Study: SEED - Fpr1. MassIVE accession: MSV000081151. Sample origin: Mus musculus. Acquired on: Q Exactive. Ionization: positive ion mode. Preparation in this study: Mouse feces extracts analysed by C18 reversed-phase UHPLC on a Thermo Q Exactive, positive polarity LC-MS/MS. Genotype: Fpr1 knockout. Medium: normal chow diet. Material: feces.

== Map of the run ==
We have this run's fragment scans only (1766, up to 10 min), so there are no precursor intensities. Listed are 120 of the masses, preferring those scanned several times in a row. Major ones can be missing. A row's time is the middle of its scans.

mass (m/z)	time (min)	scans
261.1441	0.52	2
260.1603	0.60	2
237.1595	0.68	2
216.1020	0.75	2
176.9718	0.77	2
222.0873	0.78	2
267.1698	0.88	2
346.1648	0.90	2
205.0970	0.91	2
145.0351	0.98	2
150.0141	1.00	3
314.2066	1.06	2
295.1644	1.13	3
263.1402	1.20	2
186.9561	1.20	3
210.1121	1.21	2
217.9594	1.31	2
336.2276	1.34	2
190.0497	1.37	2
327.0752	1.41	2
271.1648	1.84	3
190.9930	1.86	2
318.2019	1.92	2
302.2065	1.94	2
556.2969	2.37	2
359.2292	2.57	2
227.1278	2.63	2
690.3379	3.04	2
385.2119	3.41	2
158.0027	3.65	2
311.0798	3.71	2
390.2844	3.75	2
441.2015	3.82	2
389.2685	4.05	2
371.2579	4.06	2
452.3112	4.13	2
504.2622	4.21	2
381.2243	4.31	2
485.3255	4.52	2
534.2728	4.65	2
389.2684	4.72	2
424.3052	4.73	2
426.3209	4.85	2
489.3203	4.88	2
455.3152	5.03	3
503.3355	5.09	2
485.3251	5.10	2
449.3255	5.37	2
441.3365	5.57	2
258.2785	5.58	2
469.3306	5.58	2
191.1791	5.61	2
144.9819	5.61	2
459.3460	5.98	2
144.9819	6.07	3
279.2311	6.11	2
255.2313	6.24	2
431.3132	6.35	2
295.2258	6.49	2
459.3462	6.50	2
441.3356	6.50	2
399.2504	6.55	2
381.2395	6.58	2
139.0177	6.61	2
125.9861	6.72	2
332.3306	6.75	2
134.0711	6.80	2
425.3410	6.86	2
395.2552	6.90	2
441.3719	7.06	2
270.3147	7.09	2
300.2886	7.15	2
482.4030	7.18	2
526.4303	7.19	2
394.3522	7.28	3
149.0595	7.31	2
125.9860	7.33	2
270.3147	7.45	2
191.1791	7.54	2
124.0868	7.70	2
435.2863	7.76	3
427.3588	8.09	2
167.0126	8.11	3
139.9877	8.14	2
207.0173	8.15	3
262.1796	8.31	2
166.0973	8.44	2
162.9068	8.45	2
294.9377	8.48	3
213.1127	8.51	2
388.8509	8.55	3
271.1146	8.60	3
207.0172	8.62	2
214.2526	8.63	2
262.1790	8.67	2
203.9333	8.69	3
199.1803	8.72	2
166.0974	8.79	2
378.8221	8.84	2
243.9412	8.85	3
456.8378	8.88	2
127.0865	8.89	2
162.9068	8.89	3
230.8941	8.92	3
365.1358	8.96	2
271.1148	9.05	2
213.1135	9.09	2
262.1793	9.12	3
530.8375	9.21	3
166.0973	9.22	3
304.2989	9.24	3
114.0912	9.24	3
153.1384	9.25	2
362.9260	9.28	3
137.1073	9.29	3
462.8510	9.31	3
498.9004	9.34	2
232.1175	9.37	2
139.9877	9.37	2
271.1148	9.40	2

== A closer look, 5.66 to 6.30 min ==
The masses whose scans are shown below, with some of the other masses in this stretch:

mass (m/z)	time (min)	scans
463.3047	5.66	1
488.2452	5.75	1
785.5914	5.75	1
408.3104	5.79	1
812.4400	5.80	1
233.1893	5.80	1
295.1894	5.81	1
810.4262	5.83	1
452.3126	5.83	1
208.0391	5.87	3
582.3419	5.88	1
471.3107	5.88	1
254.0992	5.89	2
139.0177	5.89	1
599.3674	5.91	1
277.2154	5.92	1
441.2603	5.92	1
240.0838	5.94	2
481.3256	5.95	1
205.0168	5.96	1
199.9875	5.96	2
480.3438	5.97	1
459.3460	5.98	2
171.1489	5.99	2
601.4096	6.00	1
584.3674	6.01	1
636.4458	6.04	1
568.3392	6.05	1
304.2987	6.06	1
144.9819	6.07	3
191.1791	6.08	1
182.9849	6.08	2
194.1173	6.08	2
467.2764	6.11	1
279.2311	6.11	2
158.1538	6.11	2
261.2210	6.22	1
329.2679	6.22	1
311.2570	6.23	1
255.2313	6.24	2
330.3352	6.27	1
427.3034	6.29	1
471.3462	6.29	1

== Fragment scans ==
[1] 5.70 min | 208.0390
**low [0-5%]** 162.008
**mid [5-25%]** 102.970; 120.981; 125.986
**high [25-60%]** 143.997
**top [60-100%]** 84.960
Reads as calcium adduct ion (CaC7H10N3O2+).

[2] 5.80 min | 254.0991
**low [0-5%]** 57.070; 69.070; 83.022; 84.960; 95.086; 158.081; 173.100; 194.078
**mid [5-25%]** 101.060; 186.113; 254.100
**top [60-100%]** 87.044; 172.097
[M+Na]+ of C10H17NO5; best candidate, uncertain: 2-[acetyl(2-acetyloxyethyl)amino]ethyl acetate, CC(=O)OCCN(CCOC(C)=O)C(C)=O. Class: Carboxylic acids and derivatives.
Peak assignments: 254.100 = C10H17NNaO5+ precursor | 186.113 = C9H16NO3+ (loss of CHNaO2) | 172.097 = C8H14NO3+ (loss of C2H3NaO2) | 101.060 = C5H9O2+ (loss of C5H8NNaO3) | 87.044 = C4H7O2+ (loss of C6H10NNaO3)
Possible structures for C10H17NO5 [M+Na]+ (probability): 2-[acetyl(2-acetyloxyethyl)amino]ethyl acetate, CC(=O)OCCN(CCOC(C)=O)C(C)=O 65% | other 35%

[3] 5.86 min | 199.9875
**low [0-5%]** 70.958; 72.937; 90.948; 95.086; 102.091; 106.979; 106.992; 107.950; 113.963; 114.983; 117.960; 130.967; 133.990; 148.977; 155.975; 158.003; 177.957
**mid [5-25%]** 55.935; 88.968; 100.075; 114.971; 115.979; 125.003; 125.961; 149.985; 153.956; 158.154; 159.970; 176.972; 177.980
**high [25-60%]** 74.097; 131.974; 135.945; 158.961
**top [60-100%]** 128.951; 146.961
Likely inorganic or metal-containing ion.

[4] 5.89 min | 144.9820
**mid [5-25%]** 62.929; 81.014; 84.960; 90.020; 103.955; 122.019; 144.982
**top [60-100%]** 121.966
Likely inorganic or metal-containing ion.

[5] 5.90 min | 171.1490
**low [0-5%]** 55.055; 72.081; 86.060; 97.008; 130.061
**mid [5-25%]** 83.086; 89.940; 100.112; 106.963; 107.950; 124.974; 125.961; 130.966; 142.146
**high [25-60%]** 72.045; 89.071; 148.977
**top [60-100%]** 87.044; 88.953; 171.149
Likely formula C9H18N2O ([M+H]+, ion C9H19N2O+). Much of the strong signal is not assigned to this ion.

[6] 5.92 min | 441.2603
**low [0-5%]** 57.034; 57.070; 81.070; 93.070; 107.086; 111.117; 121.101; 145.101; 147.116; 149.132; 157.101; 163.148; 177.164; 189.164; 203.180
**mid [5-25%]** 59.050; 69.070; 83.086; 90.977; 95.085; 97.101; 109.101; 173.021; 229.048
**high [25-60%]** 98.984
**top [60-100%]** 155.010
Tentatively the lipid LPG O-14:1 (C20H41O8P, [M+H]+).
Peak assignments: 229.048 = C6H14O7P+ | 173.021 = C3H10O6P+ | 155.010 = C3H8O5P+ | 109.101 = C8H13+ | 98.984 = H4O4P+ | 97.101 = C7H13+ | 95.085 = C7H11+ | 83.086 = C6H11+ | 69.070 = C5H9+ | 59.050 = C3H7O+

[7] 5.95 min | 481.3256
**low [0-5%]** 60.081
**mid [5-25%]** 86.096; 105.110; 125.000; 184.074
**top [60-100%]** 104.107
Ion formula probably C29H46NaO4+. This ion alone may not settle the call. Much of the strong signal is not assigned to this ion.

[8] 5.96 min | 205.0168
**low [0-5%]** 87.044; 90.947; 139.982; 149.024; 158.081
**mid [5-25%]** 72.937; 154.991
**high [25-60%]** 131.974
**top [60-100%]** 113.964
Likely inorganic or metal-containing ion.

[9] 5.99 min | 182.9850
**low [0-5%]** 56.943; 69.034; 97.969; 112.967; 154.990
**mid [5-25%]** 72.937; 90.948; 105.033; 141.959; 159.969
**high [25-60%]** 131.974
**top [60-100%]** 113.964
Likely inorganic or metal-containing ion.

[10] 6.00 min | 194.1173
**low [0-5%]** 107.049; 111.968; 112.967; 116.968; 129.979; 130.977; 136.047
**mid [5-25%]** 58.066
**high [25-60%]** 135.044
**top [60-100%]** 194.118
[M]+ of C11H16NO2; best candidate, uncertain: (4-carboxyphenyl)methyl-trimethylazanium, C[N+](C)(C)Cc1ccc(C(=O)O)cc1.
Peak assignments: 194.118 = C11H16NO2+ precursor | 135.044 = C8H7O2+ (loss of C3H9N) | 107.049 = C7H7O+ (loss of C4H9NO) | 58.066 = C3H8N+ (loss of C8H8O2)
Possible structures for C11H16NO2 [M]+ (probability): (4-carboxyphenyl)methyl-trimethylazanium, C[N+](C)(C)Cc1ccc(C(=O)O)cc1 58% | (3-carboxyphenyl)methyl-trimethylazanium, C[N+](C)(C)Cc1cccc(C(=O)O)c1 6% | other 36%

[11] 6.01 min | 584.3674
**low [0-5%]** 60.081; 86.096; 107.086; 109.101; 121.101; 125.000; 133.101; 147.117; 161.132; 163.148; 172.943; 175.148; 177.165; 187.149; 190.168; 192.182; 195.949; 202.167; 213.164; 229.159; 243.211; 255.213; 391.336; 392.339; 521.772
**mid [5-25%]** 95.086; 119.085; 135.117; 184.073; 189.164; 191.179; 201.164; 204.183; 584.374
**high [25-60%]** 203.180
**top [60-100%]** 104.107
Ion formula probably C31H55NO7P+. A better scan would help confirm this.
Peak assignments: 584.374 = C31H55NO7P+ precursor | 229.159 = C16H21O+ | 203.180 = C15H23+ | 201.164 = C15H21+ | 191.179 = C14H23+ | 189.164 = C14H21+ | 184.073 = C5H15NO4P+ | 163.148 = C12H19+ | 135.117 = C10H15+ | 119.085 = C9H11+ | 107.086 = C8H11+ | 104.107 = C5H14NO+ | 95.086 = C7H11+ | 86.096 = C5H12N+

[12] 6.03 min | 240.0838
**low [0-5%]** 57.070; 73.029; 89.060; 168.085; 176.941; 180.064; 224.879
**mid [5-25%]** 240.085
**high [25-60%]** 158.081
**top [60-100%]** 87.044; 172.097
Ion formula probably C9H15NNaO5+. This ion alone may not settle the call.
Peak assignments: 240.085 = C9H15NNaO5+ precursor | 172.097 = C8H14NO3+ (loss of CHNaO2) | 158.081 = C7H12NO3+ (loss of C2H3NaO2) | 89.060 = C4H9O2+ (loss of C5H6NNaO3) | 87.044 = C4H7O2+ (loss of C5H8NNaO3)

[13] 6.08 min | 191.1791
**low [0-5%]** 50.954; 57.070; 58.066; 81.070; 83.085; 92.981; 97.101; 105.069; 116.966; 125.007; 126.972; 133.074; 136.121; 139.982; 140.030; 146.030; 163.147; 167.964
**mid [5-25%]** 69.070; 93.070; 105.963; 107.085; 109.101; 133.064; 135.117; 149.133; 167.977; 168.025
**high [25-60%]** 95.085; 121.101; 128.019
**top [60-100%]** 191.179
Ion formula probably C14H23+.
Peak assignments: 191.179 = C14H23+ precursor | 149.133 = C11H17+ (loss of C3H6) | 135.117 = C10H15+ (loss of C4H8) | 121.101 = C9H13+ (loss of C5H10) | 109.101 = C8H13+ (loss of C6H10) | 107.085 = C8H11+ (loss of C6H12) | 105.069 = C8H9+ (loss of C6H14) | 97.101 = C7H13+ (loss of C7H10) | 95.085 = C7H11+ (loss of C7H12) | 93.070 = C7H9+ (loss of C7H14) | 83.085 = C6H11+ (loss of C8H12) | 81.070 = C6H9+ (loss of C8H14) | 69.070 = C5H9+ (loss of C9H14) | 57.070 = C4H9+ (loss of C10H14)

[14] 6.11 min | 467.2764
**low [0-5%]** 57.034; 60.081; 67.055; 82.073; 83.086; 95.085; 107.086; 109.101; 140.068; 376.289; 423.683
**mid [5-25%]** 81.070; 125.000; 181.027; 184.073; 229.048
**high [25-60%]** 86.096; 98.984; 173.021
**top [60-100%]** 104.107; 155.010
By mass alone: 104.107 C5H14NO+, 86.096 C5H12N+, 81.070 C6H9+. Commonly read as 104.107 (choline), though other structures fit. No confident formula. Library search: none.

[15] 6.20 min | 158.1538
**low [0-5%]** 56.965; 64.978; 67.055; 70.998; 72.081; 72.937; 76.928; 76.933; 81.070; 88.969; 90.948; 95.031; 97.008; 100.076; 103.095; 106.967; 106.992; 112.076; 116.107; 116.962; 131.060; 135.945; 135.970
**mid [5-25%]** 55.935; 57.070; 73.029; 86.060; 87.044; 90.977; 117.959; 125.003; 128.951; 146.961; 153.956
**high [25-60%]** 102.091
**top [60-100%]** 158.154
Likely formula C9H19NO ([M+H]+, ion C9H20NO+).

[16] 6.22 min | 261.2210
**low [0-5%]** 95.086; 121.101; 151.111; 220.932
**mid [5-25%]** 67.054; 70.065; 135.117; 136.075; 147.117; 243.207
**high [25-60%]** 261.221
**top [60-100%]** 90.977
The ion is C18H29O+. This ion alone may not settle the call. Much of the strong signal is not assigned to this ion.

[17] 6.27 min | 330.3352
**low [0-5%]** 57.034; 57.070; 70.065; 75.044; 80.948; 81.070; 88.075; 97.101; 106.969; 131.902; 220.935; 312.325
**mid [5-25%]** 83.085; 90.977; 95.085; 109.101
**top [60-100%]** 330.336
Precursor loses H2O to 312.325. By mass alone: 109.101 C8H13+, 97.101 C7H13+, 95.085 C7H11+, 88.075 C4H10NO+, 83.085 C6H11+, 81.070 C6H9+, 75.044 C3H7O2+, 70.065 C4H8N+, 57.070 C4H9+, 57.034 C3H5O+. Commonly read as 70.065 (proline immonium), though other structures fit. No confident formula. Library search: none.

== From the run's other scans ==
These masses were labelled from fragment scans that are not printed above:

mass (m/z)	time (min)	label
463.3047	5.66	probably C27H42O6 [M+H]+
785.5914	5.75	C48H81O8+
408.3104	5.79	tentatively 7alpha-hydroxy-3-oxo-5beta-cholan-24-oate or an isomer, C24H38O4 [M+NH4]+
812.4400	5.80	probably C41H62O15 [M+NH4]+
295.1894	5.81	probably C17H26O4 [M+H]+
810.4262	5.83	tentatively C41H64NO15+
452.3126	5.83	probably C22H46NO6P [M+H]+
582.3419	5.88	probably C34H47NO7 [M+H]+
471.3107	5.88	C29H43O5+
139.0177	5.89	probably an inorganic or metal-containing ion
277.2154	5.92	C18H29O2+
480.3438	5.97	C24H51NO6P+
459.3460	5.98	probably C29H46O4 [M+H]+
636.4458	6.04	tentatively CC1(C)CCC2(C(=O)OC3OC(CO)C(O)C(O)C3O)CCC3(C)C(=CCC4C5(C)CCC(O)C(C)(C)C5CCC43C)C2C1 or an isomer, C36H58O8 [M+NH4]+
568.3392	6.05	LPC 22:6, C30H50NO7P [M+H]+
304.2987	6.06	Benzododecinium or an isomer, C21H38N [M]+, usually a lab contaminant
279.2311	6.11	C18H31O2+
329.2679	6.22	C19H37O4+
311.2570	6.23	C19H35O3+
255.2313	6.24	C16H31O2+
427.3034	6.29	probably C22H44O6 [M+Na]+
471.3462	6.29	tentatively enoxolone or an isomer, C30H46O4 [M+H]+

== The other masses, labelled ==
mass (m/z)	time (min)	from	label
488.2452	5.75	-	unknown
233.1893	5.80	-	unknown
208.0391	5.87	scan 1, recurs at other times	probably a calcium adduct ion (perhaps background, or a peak's tail)
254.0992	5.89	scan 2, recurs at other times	tentatively 2-[acetyl(2-acetyloxyethyl)amino]ethyl acetate, C10H17NO5 [M+Na]+, usually a lab contaminant (perhaps background, or a peak's tail)
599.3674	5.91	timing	probably [M+NH4]+ of the molecule that gives 582.3419 (C34H47NO7)
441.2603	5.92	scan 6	tentatively LPG O-14:1, C20H41O8P [M+H]+
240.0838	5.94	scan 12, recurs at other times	tentatively C9H15NNaO5+ (perhaps background, or a peak's tail)
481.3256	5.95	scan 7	tentatively C29H46NaO4+ (the spectrum may be mixed)
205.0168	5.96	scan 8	probably an inorganic or metal-containing ion
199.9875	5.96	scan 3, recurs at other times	probably an inorganic or metal-containing ion (perhaps background, or a peak's tail)
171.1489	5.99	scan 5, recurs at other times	probably C9H18N2O [M+H]+ (the spectrum may be mixed) (perhaps background, or a peak's tail)
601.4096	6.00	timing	probably [M+H-H2O]+ of the molecule that gives 636.4458 (C36H58O8)
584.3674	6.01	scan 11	tentatively C31H55NO7P+
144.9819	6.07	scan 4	probably an inorganic or metal-containing ion
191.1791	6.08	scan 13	tentatively C14H23+
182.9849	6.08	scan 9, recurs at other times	probably an inorganic or metal-containing ion (perhaps background, or a peak's tail)
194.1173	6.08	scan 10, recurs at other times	tentatively (4-carboxyphenyl)methyl-trimethylazanium, C11H16NO2 [M]+, usually a lab contaminant (perhaps background, or a peak's tail)
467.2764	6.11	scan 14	unknown
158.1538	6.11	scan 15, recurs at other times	probably C9H19NO [M+H]+ (perhaps background, or a peak's tail)
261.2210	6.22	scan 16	probably C18H29O+ (the spectrum may be mixed)
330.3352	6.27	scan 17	unknown

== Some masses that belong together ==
- At 5.88 min, 2 masses probably come from one molecule, C34H47NO7: 582.3419 [M+H]+ and 599.3674 [M+NH4]+.
- At 6.04 min, 2 masses probably come from one molecule, tentatively CC1(C)CCC2(C(=O)OC3OC(CO)C(O)C(O)C3O)CCC3(C)C(=CCC4C5(C)CCC(O)C(C)(C)C5CCC43C)C2C1 or an isomer (C36H58O8): 636.4458 [M+NH4]+ and 601.4096 [M+H-H2O]+.